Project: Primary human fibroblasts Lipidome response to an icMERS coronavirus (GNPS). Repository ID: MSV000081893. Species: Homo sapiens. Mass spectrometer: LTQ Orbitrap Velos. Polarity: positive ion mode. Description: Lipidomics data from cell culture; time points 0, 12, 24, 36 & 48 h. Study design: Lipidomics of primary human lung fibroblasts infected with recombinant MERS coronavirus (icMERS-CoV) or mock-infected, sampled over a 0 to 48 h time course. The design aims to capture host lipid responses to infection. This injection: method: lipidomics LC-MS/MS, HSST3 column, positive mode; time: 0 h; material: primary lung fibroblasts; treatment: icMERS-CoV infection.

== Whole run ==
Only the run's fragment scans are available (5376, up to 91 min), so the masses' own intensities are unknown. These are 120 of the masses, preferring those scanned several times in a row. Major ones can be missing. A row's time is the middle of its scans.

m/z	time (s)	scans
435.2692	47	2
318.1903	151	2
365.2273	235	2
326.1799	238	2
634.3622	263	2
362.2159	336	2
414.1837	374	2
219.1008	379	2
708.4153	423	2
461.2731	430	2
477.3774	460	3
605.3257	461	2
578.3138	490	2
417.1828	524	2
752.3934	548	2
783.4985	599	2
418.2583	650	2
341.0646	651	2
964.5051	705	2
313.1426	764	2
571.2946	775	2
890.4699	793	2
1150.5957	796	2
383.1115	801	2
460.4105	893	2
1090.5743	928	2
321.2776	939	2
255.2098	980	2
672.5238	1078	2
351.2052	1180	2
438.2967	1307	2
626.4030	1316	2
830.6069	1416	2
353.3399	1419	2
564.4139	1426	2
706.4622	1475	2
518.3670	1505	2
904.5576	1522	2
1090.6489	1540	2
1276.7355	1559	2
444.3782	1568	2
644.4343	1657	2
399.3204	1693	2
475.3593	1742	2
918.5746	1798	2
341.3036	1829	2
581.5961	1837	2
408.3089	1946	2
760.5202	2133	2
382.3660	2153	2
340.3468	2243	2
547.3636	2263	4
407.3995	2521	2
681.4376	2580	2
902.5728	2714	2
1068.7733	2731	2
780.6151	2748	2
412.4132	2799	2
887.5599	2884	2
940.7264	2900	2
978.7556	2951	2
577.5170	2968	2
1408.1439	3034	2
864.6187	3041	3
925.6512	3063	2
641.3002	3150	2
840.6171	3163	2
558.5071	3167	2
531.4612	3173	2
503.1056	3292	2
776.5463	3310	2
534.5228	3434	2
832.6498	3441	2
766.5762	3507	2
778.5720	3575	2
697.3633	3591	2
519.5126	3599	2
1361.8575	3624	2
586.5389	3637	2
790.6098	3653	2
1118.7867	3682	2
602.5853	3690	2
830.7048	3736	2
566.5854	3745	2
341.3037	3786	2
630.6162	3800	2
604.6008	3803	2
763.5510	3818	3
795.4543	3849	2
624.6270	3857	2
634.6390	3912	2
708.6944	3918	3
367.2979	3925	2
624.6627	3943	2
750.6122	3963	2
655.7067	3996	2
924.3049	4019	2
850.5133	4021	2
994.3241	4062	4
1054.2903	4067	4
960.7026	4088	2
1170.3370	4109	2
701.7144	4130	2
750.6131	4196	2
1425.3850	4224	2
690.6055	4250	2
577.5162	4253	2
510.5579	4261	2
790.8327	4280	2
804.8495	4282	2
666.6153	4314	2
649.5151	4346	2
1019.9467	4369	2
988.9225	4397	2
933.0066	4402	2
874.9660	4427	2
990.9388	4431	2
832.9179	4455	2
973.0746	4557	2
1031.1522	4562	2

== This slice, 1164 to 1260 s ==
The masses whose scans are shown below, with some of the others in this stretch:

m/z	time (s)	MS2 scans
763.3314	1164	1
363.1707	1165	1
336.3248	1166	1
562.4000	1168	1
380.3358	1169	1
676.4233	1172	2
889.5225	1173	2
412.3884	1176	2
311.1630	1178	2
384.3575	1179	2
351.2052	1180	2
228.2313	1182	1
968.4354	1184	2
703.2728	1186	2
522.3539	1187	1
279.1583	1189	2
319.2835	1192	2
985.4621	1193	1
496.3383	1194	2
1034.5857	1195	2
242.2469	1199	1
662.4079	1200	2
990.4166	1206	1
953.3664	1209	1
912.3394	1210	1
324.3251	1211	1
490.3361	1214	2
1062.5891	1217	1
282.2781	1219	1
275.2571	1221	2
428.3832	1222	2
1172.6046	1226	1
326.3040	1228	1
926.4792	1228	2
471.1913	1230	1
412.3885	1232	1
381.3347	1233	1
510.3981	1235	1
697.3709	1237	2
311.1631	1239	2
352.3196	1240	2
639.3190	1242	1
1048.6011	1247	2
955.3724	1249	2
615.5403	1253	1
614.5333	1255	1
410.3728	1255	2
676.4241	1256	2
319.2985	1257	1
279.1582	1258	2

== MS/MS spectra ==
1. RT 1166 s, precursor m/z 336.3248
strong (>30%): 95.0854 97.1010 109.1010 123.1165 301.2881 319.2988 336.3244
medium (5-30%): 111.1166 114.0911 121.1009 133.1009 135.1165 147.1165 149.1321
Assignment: Tentatively the lipid FA 22:2 amide (C22H41NO, [M+H]+).
Peaks:
95.0854: C7H11+
97.1010: C7H13+
109.1010: C8H13+
111.1166: C8H15+
114.0911: C6H12NO+
121.1009: C9H13+
123.1165: C9H15+
133.1009: C10H13+
135.1165: C10H15+
147.1165: C11H15+
149.1321: C11H17+ loss of C11H25NO
301.2881: C22H37+ loss of H2O + NH3
319.2988: C22H39O+ loss of NH3
336.3244: precursor

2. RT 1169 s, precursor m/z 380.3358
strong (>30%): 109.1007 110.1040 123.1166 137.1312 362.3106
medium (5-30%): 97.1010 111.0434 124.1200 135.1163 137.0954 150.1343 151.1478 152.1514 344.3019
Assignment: By mass alone: 151.1478 C11H19+, 135.1163 C10H15+, 123.1166 C9H15+, 109.1007 C8H13+, 97.1010 C7H13+.

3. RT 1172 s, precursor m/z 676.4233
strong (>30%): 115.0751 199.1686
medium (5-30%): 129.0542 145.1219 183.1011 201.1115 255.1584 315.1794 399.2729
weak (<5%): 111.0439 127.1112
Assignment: Candidate ion formulas, none certain: C34H62NO12+ 0.68. Top candidate: [M+NH4]+ of C34H58O12. If C34H62NO12+: peaks explained: 399.2729 C22H39O6+, 315.1794 C16H27O6+, 255.1584 C14H23O4+, 201.1115 C10H17O4+, 199.1686 C12H23O2+, 183.1011 C10H15O3+, 145.1219 C8H17O2+, 129.0542 C6H9O3+, 115.0751 C6H11O2+, 111.0439 C6H7O2+.

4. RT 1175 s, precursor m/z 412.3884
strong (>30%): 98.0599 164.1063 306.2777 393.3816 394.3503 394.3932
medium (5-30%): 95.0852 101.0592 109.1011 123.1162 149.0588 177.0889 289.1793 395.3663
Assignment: By mass alone: 123.1162 C9H15+, 109.1011 C8H13+, 98.0599 C5H8NO+, 95.0852 C7H11+.

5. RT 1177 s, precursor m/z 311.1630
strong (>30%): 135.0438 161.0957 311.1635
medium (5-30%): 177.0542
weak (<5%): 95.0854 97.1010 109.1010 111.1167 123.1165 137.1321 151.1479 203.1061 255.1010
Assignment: Avobenzone, C20H22O3, [M+H]+, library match (level 2). SMILES COc1ccc(C(=O)CC(=O)c2ccc(C(C)(C)C)cc2)cc1.
Peaks:
95.0854: C7H11+
97.1010: C7H13+
109.1010: C8H13+
111.1167: C8H15+
123.1165: C9H15+ loss of C11H8O3
135.0438: C8H7O2+ methylenedioxybenzyl or methoxybenzoyl
137.1321: C10H17+ loss of C10H6O3
161.0957: C11H13O+ loss of C9H10O2
177.0542: C10H9O3+ loss of C10H14
203.1061: C13H15O2+ loss of C7H8O
255.1010: C16H15O3+ loss of C4H8
311.1635: precursor

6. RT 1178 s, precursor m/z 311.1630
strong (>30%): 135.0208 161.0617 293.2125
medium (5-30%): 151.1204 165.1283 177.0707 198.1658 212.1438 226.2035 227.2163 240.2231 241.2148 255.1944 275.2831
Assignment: Composition C20H23O3+; not identified further. A better scan would help confirm this. Some main peaks are unassigned, so the spectrum may be mixed.

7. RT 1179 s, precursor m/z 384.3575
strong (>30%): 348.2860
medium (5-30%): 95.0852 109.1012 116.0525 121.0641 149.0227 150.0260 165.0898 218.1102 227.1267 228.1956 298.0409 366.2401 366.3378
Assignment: By mass alone: 109.1012 C8H13+, 95.0852 C7H11+.

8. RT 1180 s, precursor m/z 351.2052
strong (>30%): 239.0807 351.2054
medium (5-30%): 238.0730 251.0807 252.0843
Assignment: Ion C22H27N2O2+, likely [M+H]+ of C22H26N2O2; structure open. Class: Anthracenes.
Peaks:
239.0807: C14H11N2O2+ loss of C8H16
251.0807: C15H11N2O2+ loss of C7H16
351.2054: precursor
Candidates for C22H26N2O2 [M+H]+, with the chance of each:
0.13 1-amino-4-(octylamino)anthracene-9,10-dione, CCCCCCCCNc1ccc(N)c2c1C(=O)c1ccccc1C2=O
0.03 CCCCC(CC)CNc1ccc(N)c2c1C(=O)c1ccccc1C2=O (in silico)
0.84 other

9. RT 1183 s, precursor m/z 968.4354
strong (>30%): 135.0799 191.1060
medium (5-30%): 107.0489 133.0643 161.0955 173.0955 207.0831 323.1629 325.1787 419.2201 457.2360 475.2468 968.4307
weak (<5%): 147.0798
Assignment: By mass alone: 135.0799 C9H11O+, 107.0489 C7H7O+.

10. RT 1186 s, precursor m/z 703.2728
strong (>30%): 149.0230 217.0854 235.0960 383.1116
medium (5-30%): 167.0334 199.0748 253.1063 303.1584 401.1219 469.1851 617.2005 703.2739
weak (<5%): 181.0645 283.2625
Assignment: Candidate ion formulas, none certain: C39H43O12+ 0.66. Top candidate: [M+H]+ of C39H42O12. If C39H43O12+: fragments: 617.2005 C34H33O11+, 469.1851 C26H29O8+, 401.1219 C21H21O8+, 383.1116 C21H19O7+, 303.1584 C18H23O4+, 253.1063 C13H17O5+, 235.0960 C13H15O4+, 217.0854 C13H13O3+, 199.0748 C13H11O2+, 167.0334 C8H7O4+, 149.0230 C8H5O3+.

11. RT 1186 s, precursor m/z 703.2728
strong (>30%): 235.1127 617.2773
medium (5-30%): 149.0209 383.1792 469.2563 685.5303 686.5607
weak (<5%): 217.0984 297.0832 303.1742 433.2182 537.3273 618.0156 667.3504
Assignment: Candidate ion formulas, none certain: C37H43ClF3N2O6+ 0.84. Top candidate: [M+H]+ of C37H42ClF3N2O6.

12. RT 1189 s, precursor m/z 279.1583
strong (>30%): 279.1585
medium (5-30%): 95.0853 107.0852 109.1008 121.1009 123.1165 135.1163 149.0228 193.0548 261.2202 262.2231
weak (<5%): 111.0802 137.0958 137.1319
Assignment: Ion C16H23O4+, likely [M+H]+ of C16H22O4; structure open.
Peaks:
95.0853: C7H11+ loss of C9H12O4
107.0852: C8H11+ loss of C8H12O4
109.1008: C8H13+ loss of C8H10O4
111.0802: C7H11O+ loss of C9H12O3
121.1009: C9H13+ loss of C7H10O4
123.1165: C9H15+ loss of C7H8O4
135.1163: C10H15+ loss of C6H8O4
137.0958: C9H13O+ loss of C7H10O3
137.1319: C10H17+ loss of C6H6O4
149.0228: C8H5O3+ loss of C8H18O
279.1585: precursor
Candidates for C16H22O4 [M+H]+, with the chance of each:
0.17 Dibutyl phthalate, CCCCOC(=O)c1ccccc1C(=O)OCCCC
0.06 Diisobutyl phthalate, CC(C)COC(=O)c1ccccc1C(=O)OCC(C)C
0.05 Octyl hydrogen phthalate, CCCCCCCCOC(=O)c1ccccc1C(=O)O
0.04 MEHP, CCCCC(CC)COC(=O)c1ccccc1C(=O)O
0.68 other

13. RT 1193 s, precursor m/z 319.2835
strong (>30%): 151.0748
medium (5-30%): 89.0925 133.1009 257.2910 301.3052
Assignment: Composition C18H39O4+; not identified further. A better scan would help confirm this.

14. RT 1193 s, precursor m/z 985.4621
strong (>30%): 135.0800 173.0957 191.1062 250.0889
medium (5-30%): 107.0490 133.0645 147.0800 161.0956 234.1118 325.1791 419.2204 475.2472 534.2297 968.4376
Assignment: By mass alone: 135.0800 C9H11O+, 107.0490 C7H7O+.

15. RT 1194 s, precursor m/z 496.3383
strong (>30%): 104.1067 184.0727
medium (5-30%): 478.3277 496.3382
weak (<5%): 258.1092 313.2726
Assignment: Level 3: LPC 16:0 | C24H50NO7P | [M+H]+.
Peaks:
104.1067: C5H14NO+
184.0727: C5H15NO4P+
478.3277: C24H49NO6P+ loss of H2O
496.3382: precursor

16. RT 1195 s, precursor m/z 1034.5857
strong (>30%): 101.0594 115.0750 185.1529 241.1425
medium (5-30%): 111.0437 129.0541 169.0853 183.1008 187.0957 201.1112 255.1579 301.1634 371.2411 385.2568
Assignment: By mass alone: 129.0541 C6H9O3+, 115.0750 C6H11O2+, 111.0437 C6H7O2+, 101.0594 C5H9O2+.

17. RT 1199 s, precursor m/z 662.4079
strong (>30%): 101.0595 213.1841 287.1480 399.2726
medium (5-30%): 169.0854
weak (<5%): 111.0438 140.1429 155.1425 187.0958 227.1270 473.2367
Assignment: Candidate ion formulas, none certain: C33H60NO12+ 0.71. Top candidate: [M+NH4]+ of C33H56O12. If C33H60NO12+: assigned product ions: 473.2367 C23H37O10+, 399.2726 C22H39O6+, 287.1480 C14H23O6+, 227.1270 C12H19O4+, 213.1841 C13H25O2+, 169.0854 C9H13O3+, 111.0438 C6H7O2+, 101.0595 C5H9O2+.

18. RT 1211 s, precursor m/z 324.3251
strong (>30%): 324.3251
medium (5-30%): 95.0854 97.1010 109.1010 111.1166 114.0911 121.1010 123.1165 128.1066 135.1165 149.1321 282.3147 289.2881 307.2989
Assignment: Ion C21H42NO+, likely [M+H]+ of C21H41NO; structure open.
Peaks:
95.0854: C7H11+
97.1010: C7H13+
109.1010: C8H13+
111.1166: C8H15+
114.0911: C6H12NO+
121.1010: C9H13+
123.1165: C9H15+
128.1066: C7H14NO+ loss of C14H28
135.1165: C10H15+
149.1321: C11H17+
282.3147: C19H40N+ loss of C2H2O
289.2881: C21H37+ loss of H2O + NH3
307.2989: C21H39O+ loss of NH3
324.3251: precursor

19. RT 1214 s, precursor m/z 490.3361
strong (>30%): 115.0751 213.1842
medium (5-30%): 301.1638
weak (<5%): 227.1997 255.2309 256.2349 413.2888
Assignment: Candidate ion formulas, none certain: C25H48NO8+ 0.83. If C25H48NO8+: peaks explained: 301.1638 C15H25O6+, 213.1842 C13H25O2+, 115.0751 C6H11O2+.

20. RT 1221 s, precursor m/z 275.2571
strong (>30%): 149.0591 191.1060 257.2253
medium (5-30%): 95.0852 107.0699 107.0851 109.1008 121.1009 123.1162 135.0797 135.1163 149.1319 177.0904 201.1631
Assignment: Tentative composition C16H35O3+. The call may need more than this one scan.

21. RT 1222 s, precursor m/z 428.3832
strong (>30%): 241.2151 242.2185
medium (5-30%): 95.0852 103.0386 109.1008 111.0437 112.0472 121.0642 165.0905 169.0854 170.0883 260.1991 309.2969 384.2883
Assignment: Tentative composition C24H50N3O3+. A better scan would help confirm this.
Peaks:
95.0852: C7H11+
103.0386: C4H7O3+
109.1008: C8H13+
111.0437: C6H7O2+
121.0642: C8H9O+
165.0905: C10H13O2+
169.0854: C9H13O3+
241.2151: C15H29O2+ loss of C9H21N3O

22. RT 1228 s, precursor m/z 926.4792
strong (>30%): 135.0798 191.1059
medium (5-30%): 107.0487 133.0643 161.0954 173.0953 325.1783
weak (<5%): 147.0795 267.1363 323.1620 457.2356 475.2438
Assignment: [M+NH4]+ of C57H64O10; a weak lead is CC(C)(c1ccc(OCC(O)COc2ccc(C(C)(C)c3ccc(OCC4CO4)cc3)cc2)cc1)c1ccc(OCC(O)COc2ccc(C(C)(C)c3ccc(OCC4CO4)cc3)cc2)cc1 or something close to it. Class: Benzene and substituted derivatives.
Peaks:
107.0487: C7H7O+
133.0643: C9H9O+
135.0798: C9H11O+
161.0954: C11H13O+
173.0953: C12H13O+
191.1059: C12H15O2+
323.1620: C21H23O3+
325.1783: C21H25O3+
457.2356: C30H33O4+
Candidates for C57H64O10 [M+NH4]+, with the chance of each:
0.38 CC(C)(c1ccc(OCC(O)COc2ccc(C(C)(C)c3ccc(OCC4CO4)cc3)cc2)cc1)c1ccc(OCC(O)COc2ccc(C(C)(C)c3ccc(OCC4CO4)cc3)cc2)cc1
0.62 other

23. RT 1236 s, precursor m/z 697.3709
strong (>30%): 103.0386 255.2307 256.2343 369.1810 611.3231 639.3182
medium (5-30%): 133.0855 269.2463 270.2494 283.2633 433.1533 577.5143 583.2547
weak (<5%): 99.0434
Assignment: By mass alone: 133.0855 C6H13O3+, 103.0386 C4H7O3+.

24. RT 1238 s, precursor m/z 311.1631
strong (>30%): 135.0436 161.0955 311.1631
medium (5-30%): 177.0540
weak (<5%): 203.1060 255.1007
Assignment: Avobenzone, C20H22O3, [M+H]+, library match (level 2). SMILES COc1ccc(C(=O)CC(=O)c2ccc(C(C)(C)C)cc2)cc1.
Peaks:
135.0436: C8H7O2+ methylenedioxybenzyl or methoxybenzoyl
161.0955: C11H13O+ loss of C9H10O2
177.0540: C10H9O3+ loss of C10H14
203.1060: C13H15O2+ loss of C7H8O
255.1007: C16H15O3+ loss of C4H8
311.1631: precursor

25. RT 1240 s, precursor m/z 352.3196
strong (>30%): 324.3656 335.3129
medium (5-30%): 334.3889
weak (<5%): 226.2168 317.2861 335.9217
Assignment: Composition C22H42NO2+; not identified further. A better scan would help confirm this. Some main peaks are unassigned, so the spectrum may be mixed.

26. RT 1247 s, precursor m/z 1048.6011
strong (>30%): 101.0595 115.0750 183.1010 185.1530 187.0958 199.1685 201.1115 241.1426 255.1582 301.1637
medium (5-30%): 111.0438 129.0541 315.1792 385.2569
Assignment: Tentative composition C52H90NO20+.
Peaks:
101.0595: C5H9O2+
111.0438: C6H7O2+
115.0750: C6H11O2+
129.0541: C6H9O3+
183.1010: C10H15O3+
185.1530: C11H21O2+
187.0958: C9H15O4+
199.1685: C12H23O2+
201.1115: C10H17O4+
241.1426: C13H21O4+
255.1582: C14H23O4+
301.1637: C15H25O6+
315.1792: C16H27O6+
385.2569: C21H37O6+

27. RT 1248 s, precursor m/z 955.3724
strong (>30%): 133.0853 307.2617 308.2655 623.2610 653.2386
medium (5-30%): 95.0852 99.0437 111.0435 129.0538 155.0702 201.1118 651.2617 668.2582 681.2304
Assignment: By mass alone: 155.0702 C8H11O3+, 99.0437 C5H7O2+, 95.0852 C7H11+.

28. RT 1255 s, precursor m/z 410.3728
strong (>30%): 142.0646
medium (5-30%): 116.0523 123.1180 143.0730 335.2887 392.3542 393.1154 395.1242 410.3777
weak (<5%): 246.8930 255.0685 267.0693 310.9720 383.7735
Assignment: Tentative composition C24H48N3O2+. A better scan would help confirm this.
Peaks:
142.0646: C10H8N+
143.0730: C10H9N+•
410.3777: precursor

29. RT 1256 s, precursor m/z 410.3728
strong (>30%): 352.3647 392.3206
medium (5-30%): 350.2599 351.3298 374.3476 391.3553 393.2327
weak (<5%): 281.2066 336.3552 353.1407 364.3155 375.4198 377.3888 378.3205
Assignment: Tentative composition C24H48N3O2+. A better scan would help confirm this. Some main peaks are unassigned, so the spectrum may be mixed.

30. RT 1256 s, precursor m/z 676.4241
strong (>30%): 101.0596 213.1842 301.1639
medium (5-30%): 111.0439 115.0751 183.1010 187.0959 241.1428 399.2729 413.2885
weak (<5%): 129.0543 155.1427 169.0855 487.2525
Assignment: Candidate ion formulas, none certain: C34H62NO12+ 0.74. Top candidate: [M+NH4]+ of C34H58O12. If C34H62NO12+: peaks explained: 413.2885 C23H41O6+, 399.2729 C22H39O6+, 301.1639 C15H25O6+, 241.1428 C13H21O4+, 213.1842 C13H25O2+, 187.0959 C9H15O4+, 183.1010 C10H15O3+, 169.0855 C9H13O3+, 129.0543 C6H9O3+, 115.0751 C6H11O2+, 111.0439 C6H7O2+, 101.0596 C5H9O2+.

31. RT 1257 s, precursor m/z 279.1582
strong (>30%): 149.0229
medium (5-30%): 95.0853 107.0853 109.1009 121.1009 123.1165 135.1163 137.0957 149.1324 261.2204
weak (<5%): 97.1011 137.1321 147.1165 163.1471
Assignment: Ion C16H23O4+, likely [M+H]+ of C16H22O4; structure open.
Peaks:
95.0853: C7H11+ loss of C9H12O4
97.1011: C7H13+ loss of C9H10O4
107.0853: C8H11+ loss of C8H12O4
109.1009: C8H13+ loss of C8H10O4
121.1009: C9H13+ loss of C7H10O4
123.1165: C9H15+ loss of C7H8O4
135.1163: C10H15+ loss of C6H8O4
137.0957: C9H13O+ loss of C7H10O3
137.1321: C10H17+ loss of C6H6O4
147.1165: C11H15+ loss of C5H8O4
149.0229: C8H5O3+ loss of C8H18O
149.1324: C11H17+ loss of C5H6O4
163.1471: C12H19+ loss of C4H4O4
Candidates for C16H22O4 [M+H]+, with the chance of each:
0.15 Dibutyl phthalate, CCCCOC(=O)c1ccccc1C(=O)OCCCC
0.09 Diisobutyl phthalate, CC(C)COC(=O)c1ccccc1C(=O)OCC(C)C
0.05 MEHP, CCCCC(CC)COC(=O)c1ccccc1C(=O)O
0.71 other

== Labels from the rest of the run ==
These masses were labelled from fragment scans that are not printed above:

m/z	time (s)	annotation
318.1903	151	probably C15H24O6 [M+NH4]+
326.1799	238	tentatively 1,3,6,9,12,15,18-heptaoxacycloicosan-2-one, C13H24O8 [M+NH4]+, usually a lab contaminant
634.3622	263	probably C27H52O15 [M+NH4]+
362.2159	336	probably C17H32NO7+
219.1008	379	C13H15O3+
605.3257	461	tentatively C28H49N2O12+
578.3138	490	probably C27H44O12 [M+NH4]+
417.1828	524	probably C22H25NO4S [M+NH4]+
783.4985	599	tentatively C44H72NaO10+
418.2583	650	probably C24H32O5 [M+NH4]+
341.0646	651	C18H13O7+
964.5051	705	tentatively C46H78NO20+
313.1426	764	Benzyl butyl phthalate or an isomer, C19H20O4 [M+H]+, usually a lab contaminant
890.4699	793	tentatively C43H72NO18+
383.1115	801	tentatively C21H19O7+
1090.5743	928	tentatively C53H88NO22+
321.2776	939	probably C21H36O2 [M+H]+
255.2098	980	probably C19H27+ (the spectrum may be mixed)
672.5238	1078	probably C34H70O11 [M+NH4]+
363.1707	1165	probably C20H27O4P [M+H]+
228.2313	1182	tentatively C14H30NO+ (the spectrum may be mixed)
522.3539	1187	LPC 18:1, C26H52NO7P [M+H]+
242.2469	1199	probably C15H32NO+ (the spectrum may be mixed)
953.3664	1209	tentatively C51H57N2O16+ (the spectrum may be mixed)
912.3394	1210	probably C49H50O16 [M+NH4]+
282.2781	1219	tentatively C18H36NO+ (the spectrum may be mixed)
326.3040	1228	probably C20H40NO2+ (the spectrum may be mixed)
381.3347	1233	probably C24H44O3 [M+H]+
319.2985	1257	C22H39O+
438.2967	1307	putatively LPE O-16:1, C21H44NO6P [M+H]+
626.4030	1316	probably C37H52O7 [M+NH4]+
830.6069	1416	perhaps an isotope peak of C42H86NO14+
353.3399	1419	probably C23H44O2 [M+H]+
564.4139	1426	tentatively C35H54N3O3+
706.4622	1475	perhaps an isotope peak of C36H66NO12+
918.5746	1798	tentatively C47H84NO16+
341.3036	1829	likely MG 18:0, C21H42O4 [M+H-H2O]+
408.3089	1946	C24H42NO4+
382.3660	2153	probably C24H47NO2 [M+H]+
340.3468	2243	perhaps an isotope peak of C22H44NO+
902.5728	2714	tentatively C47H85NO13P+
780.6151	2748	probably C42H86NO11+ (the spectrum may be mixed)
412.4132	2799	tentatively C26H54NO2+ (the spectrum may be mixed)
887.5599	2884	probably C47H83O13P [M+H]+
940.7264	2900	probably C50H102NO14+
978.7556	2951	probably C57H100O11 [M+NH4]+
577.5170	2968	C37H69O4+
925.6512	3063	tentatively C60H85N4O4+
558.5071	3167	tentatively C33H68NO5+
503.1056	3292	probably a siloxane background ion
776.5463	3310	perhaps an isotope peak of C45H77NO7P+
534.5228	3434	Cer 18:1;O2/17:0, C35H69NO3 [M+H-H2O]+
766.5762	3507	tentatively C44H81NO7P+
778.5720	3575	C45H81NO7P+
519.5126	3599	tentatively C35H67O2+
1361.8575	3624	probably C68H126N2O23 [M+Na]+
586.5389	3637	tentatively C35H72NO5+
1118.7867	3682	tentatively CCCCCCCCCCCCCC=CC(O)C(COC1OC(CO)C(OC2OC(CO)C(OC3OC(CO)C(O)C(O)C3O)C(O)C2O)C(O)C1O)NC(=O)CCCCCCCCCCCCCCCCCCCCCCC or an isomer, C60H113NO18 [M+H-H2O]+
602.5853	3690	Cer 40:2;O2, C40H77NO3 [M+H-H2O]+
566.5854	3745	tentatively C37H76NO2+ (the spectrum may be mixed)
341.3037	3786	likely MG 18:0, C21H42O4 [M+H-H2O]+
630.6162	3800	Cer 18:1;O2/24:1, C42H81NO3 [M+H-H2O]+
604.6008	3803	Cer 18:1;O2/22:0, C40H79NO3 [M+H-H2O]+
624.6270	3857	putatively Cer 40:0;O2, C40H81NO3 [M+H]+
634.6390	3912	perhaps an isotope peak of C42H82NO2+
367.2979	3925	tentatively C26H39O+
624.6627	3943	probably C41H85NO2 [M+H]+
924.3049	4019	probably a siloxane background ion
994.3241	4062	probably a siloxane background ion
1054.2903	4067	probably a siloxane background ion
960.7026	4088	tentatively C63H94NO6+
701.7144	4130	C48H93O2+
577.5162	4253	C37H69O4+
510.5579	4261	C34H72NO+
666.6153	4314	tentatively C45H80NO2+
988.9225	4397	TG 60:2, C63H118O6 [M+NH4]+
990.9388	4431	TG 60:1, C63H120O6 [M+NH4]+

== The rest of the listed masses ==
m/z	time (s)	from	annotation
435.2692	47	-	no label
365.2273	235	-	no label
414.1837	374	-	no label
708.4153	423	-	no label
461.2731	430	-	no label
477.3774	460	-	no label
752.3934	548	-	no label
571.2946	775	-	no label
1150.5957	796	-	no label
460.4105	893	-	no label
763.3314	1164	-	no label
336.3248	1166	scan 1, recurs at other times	tentatively FA 22:2 amide, C22H41NO [M+H]+, usually a lab contaminant (perhaps background, or a peak's tail)
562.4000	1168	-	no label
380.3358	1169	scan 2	no label
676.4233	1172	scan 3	no label
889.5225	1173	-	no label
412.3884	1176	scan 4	no label
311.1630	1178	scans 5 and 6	putatively Avobenzone, C20H22O3 [M+H]+
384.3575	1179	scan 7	no label
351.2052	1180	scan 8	probably C22H26N2O2 [M+H]+
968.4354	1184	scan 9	no label
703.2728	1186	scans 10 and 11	no label
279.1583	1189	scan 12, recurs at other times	probably C16H22O4 [M+H]+ (perhaps background, or a peak's tail)
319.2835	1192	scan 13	probably C18H39O4+
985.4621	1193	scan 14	no label
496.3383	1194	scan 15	LPC 16:0, C24H50NO7P [M+H]+
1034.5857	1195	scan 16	no label
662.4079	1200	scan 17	no label
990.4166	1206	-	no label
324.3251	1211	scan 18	probably C21H41NO [M+H]+
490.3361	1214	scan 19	no label
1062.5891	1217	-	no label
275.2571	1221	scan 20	tentatively C16H35O3+
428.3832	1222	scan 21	tentatively C24H50N3O3+
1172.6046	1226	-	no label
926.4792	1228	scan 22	tentatively CC(C)(c1ccc(OCC(O)COc2ccc(C(C)(C)c3ccc(OCC4CO4)cc3)cc2)cc1)c1ccc(OCC(O)COc2ccc(C(C)(C)c3ccc(OCC4CO4)cc3)cc2)cc1 or an isomer, C57H64O10 [M+NH4]+, usually a lab contaminant
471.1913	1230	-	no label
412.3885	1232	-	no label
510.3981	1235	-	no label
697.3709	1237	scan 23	no label
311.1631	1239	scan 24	putatively Avobenzone, C20H22O3 [M+H]+
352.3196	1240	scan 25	probably C22H42NO2+ (the spectrum may be mixed)
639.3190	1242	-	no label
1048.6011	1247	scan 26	tentatively C52H90NO20+
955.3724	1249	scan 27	no label
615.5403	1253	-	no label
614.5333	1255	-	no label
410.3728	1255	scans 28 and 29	tentatively C24H48N3O2+
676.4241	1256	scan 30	no label
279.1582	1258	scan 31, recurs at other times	probably C16H22O4 [M+H]+ (perhaps background, or a peak's tail)
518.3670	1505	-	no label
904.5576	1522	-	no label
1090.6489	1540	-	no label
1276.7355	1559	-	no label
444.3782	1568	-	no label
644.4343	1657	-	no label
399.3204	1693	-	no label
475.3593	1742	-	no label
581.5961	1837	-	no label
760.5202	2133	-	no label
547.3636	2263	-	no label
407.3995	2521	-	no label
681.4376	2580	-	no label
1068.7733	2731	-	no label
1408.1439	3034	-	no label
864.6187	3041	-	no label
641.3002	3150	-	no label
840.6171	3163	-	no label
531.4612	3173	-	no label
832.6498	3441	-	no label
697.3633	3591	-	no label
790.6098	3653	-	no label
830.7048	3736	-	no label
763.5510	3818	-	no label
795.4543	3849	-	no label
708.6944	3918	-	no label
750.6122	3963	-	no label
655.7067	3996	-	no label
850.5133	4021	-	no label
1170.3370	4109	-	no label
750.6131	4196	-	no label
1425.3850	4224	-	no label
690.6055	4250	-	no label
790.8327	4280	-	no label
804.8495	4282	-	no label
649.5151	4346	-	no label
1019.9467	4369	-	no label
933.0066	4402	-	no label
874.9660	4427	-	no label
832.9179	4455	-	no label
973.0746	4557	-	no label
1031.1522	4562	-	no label